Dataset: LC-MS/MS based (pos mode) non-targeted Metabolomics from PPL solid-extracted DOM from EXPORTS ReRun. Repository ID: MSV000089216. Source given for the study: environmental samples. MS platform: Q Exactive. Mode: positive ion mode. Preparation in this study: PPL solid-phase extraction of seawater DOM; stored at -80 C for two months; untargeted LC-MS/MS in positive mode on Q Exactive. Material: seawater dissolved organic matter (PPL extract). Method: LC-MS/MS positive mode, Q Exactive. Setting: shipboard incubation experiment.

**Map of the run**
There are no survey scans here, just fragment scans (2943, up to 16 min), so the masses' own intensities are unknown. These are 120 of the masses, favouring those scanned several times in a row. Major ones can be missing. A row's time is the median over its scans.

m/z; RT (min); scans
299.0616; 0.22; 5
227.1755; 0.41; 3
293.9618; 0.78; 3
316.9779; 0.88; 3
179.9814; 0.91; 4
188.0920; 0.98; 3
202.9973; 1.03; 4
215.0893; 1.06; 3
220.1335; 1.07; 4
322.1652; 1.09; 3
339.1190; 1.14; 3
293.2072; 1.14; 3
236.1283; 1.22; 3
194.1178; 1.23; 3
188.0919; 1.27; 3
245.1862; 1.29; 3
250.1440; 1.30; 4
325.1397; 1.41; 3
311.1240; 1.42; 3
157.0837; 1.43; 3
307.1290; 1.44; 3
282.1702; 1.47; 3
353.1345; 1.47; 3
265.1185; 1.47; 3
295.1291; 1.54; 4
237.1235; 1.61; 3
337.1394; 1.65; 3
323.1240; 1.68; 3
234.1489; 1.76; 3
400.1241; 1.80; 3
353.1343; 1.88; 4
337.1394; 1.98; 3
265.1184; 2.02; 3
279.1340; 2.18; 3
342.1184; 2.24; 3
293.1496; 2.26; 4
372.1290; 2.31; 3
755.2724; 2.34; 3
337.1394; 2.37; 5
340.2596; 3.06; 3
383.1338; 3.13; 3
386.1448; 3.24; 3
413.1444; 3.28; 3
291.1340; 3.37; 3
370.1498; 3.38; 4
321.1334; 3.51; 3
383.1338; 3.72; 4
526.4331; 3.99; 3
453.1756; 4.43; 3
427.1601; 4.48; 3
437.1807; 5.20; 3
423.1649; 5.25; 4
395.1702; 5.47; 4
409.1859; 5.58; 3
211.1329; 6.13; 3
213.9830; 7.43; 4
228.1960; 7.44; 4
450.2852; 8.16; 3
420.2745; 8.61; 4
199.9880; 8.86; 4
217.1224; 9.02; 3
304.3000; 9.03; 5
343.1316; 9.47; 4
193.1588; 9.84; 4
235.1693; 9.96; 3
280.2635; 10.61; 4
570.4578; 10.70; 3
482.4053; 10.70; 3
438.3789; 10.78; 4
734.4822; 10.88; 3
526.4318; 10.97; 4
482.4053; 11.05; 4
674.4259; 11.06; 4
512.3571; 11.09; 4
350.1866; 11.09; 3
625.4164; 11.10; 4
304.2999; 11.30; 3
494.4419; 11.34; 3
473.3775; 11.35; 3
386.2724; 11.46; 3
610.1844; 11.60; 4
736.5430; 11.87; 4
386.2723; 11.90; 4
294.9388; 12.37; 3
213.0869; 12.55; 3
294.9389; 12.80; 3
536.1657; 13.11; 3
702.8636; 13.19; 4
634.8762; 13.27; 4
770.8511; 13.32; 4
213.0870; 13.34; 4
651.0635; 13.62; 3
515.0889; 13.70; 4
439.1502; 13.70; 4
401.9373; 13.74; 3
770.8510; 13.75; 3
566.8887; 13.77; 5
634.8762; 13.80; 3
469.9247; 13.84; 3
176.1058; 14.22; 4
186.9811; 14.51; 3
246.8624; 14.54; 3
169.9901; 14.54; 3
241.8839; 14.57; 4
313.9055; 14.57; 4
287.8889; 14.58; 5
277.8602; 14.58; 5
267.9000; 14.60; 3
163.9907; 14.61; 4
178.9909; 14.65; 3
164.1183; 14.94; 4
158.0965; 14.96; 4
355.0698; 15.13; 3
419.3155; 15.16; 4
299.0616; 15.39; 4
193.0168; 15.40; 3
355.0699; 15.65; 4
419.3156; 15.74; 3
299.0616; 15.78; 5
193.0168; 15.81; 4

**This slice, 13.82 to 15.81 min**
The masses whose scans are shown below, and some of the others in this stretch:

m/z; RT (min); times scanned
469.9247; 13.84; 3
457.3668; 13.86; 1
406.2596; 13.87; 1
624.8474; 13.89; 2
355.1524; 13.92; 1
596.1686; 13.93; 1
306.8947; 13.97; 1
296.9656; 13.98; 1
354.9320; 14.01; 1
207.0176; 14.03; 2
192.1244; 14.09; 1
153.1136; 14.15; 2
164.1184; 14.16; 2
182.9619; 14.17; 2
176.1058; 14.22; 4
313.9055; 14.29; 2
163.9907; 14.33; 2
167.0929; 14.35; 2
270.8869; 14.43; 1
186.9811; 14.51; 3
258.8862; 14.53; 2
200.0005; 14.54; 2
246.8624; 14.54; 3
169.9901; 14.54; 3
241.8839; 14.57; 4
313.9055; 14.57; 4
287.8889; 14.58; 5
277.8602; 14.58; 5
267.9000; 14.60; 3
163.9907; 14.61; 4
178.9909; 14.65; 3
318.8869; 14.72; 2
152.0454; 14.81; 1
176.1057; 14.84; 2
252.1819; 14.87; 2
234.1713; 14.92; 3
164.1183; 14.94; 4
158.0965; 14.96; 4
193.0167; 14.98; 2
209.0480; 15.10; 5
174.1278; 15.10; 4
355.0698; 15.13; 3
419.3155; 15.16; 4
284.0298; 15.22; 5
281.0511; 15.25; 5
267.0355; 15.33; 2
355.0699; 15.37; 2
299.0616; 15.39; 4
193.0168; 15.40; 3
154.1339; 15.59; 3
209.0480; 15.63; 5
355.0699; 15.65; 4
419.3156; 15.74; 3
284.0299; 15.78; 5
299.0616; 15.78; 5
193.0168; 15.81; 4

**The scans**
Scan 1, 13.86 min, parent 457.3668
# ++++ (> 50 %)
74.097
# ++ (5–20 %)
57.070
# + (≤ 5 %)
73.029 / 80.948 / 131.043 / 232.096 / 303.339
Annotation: Low-mass fragments fit 74.097 C4H12N+, 57.070 C4H9+. No formula scored well. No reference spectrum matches.

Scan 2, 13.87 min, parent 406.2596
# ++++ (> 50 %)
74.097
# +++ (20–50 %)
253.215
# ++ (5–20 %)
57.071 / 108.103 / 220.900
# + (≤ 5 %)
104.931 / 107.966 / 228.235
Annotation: Low-mass fragments fit 74.097 C4H12N+. Ranked ion formulas (unconfirmed): C23H36NO5+ 0.26. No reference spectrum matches.

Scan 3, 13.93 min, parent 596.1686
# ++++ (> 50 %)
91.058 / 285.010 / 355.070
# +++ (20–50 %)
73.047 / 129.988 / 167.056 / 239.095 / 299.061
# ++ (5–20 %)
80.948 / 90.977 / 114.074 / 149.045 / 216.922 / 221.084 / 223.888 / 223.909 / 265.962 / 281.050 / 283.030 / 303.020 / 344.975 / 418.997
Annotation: Reads as siloxane background ion.

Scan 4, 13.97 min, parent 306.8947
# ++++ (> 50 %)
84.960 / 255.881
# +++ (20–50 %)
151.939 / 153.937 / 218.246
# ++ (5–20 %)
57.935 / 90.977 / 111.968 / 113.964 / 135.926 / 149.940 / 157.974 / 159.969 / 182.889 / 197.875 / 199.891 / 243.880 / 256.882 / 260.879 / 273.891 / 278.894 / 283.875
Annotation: Reads as inorganic or metal-containing ion.

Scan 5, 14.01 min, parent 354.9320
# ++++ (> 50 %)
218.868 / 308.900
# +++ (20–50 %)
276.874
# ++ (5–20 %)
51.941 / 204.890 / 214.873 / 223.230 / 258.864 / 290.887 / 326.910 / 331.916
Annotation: Reads as inorganic or metal-containing ion.

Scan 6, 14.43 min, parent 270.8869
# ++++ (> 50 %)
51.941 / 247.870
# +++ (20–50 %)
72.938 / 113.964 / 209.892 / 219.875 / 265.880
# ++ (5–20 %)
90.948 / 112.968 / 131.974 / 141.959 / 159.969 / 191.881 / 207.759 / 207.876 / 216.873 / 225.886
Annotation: Reads as inorganic or metal-containing ion.

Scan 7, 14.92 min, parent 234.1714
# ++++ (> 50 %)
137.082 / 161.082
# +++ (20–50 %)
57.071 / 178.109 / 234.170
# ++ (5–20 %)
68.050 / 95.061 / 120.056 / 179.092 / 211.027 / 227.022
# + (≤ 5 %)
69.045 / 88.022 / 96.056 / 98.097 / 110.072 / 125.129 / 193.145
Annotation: C12H20N5+; most likely C12H19N5 as [M+H]+. No structure assigned.
Assigned peaks: 234.170 = C12H20N5+ precursor; 178.109 = C8H12N5+ loss of C4H8; 161.082 = C8H9N4+ loss of C4H11N; 137.082 = C6H9N4+ loss of C6H11N; 120.056 = C6H6N3+; 98.097 = C6H12N+; 96.056 = C4H6N3+; 95.061 = C5H7N2+; 68.050 = C4H6N+; 57.071 = C4H9+

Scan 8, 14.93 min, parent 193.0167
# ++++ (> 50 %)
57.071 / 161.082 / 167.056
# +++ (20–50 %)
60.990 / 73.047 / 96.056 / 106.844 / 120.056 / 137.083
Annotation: Reads as siloxane background ion. A better scan would help confirm this.

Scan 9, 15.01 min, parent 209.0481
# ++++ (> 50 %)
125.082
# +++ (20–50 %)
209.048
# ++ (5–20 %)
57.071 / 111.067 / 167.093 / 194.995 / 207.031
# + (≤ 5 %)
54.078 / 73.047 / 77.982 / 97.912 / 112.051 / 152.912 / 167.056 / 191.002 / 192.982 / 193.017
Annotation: Low-mass fragments fit 111.067 C4H7N4+, 57.071 C4H9+. No formula scored well. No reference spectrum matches.

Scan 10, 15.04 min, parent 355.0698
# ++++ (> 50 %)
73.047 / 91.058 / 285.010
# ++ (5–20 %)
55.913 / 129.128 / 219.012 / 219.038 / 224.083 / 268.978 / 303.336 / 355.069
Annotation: Reads as siloxane background ion.

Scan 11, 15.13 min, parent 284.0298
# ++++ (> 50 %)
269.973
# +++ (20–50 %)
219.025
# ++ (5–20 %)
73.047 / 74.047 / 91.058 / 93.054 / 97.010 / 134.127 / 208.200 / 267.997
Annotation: Reads as inorganic or metal-containing ion. A better scan would help confirm this.

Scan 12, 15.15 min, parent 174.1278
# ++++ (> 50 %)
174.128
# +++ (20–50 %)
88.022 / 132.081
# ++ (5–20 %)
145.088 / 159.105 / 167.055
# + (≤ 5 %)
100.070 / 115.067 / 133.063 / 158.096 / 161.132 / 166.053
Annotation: The ion is C12H16N+. A better scan would help confirm this.

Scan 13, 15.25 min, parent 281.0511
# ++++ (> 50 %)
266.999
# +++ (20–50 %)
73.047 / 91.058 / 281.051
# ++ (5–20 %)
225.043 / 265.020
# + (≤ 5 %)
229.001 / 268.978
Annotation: Reads as siloxane background ion.

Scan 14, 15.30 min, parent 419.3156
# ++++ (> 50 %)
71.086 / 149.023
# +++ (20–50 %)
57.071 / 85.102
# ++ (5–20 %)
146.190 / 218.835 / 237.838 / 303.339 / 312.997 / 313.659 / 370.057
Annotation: C26H43O4+; most likely C26H42O4 as [M+H]+. No structure assigned. Likely class: Benzene and substituted derivatives.
Assigned peaks: 149.023 = C8H5O3+; 85.102 = C6H13+; 71.086 = C5H11+; 57.071 = C4H9+

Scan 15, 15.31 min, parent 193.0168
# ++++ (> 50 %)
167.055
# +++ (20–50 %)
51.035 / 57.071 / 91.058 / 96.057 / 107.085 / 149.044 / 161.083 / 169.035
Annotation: Probably not a sample metabolite as such: magnesium adduct ion, MgC8H9O2S+. A better scan would help confirm this.

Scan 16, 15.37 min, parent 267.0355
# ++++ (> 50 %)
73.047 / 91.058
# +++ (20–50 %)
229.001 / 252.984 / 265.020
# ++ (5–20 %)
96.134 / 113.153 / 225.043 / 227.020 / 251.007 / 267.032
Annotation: Probably not a sample metabolite as such: iron adduct ion, FeC8H19O4S+. A better scan would help confirm this.

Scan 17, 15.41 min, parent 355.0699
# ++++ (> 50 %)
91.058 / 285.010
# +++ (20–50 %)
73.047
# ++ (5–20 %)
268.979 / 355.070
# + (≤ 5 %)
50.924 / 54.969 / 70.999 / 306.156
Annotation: Reads as siloxane background ion.

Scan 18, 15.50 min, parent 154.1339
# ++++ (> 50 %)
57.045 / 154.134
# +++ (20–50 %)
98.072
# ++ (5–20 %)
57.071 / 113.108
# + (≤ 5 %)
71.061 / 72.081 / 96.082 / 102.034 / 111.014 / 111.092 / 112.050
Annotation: C8H16N3+; most likely C8H15N3 as [M+H]+. No structure assigned.
Assigned peaks: 154.134 = C8H16N3+ precursor; 113.108 = C6H13N2+ loss of C2H3N; 98.072 = C4H8N3+ loss of C4H8; 57.071 = C4H9+ loss of C4H7N3; 57.045 = C2H5N2+ loss of C6H11N

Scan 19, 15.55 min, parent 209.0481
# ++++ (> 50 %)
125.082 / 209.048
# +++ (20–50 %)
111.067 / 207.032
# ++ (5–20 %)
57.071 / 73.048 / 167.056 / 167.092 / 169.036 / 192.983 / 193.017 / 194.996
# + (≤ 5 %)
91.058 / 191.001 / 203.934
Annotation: Low-mass fragments fit 111.067 C4H7N4+. No formula scored well. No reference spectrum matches.

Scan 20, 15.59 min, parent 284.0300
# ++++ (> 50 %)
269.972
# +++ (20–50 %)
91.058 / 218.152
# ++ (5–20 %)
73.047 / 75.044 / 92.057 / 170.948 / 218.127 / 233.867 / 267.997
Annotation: Reads as inorganic or metal-containing ion. A better scan would help confirm this.

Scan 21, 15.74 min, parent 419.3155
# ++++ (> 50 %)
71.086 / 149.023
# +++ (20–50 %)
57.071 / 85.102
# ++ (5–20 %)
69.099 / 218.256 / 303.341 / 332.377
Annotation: C26H43O4+; most likely C26H42O4 as [M+H]+. No structure assigned. Likely class: Benzene and substituted derivatives.
Assigned peaks: 149.023 = C8H5O3+; 85.102 = C6H13+; 71.086 = C5H11+; 57.071 = C4H9+

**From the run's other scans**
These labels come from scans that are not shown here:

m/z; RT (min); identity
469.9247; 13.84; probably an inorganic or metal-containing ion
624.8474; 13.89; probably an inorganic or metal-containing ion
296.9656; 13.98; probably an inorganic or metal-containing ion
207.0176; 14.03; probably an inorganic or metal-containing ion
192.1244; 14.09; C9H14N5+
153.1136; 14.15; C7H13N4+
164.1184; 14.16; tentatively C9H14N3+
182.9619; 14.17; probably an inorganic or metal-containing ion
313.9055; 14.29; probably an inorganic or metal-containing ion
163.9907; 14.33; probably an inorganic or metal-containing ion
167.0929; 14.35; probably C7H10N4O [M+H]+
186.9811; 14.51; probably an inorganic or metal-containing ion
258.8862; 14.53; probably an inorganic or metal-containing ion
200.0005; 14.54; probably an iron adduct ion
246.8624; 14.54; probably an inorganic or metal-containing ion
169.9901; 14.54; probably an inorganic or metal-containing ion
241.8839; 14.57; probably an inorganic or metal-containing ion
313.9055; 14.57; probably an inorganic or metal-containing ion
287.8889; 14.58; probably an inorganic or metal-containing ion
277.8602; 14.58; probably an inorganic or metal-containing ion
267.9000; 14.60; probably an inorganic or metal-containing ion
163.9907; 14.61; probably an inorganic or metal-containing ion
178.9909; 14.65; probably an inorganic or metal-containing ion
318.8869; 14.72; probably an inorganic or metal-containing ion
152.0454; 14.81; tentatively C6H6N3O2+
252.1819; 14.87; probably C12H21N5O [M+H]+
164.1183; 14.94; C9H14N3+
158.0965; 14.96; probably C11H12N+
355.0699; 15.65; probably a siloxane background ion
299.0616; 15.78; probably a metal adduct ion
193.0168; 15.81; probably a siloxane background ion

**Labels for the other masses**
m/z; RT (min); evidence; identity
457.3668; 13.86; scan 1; unknown
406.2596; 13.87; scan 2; unknown
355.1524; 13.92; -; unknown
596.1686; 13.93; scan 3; probably a siloxane background ion
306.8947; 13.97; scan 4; probably an inorganic or metal-containing ion
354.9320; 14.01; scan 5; probably an inorganic or metal-containing ion
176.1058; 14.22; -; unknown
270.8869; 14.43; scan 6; probably an inorganic or metal-containing ion
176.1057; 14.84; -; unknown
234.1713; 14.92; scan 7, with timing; probably [M+H-H2O]+ of the molecule that gives 252.1819 (C12H21N5O)
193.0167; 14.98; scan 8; probably a siloxane background ion
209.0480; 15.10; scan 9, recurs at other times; unknown (perhaps background, or a peak's tail)
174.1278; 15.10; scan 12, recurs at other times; probably C12H16N+ (perhaps background, or a peak's tail)
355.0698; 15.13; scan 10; probably a siloxane background ion
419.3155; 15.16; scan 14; probably C26H42O4 [M+H]+
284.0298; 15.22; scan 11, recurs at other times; probably an inorganic or metal-containing ion (perhaps background, or a peak's tail)
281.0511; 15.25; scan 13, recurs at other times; probably a siloxane background ion (perhaps background, or a peak's tail)
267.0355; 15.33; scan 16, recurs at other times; probably an iron adduct ion (perhaps background, or a peak's tail)
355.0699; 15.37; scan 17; probably a siloxane background ion
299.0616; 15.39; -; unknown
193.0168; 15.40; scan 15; probably a magnesium adduct ion
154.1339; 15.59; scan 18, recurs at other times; probably C8H15N3 [M+H]+ (perhaps background, or a peak's tail)
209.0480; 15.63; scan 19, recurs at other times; unknown (perhaps background, or a peak's tail)
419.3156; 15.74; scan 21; probably C26H42O4 [M+H]+
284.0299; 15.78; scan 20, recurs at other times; probably an inorganic or metal-containing ion (perhaps background, or a peak's tail)

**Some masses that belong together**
- At 14.87 min, 2 masses probably come from one molecule, C12H21N5O: 252.1819 [M+H]+ and 234.1713 [M+H-H2O]+.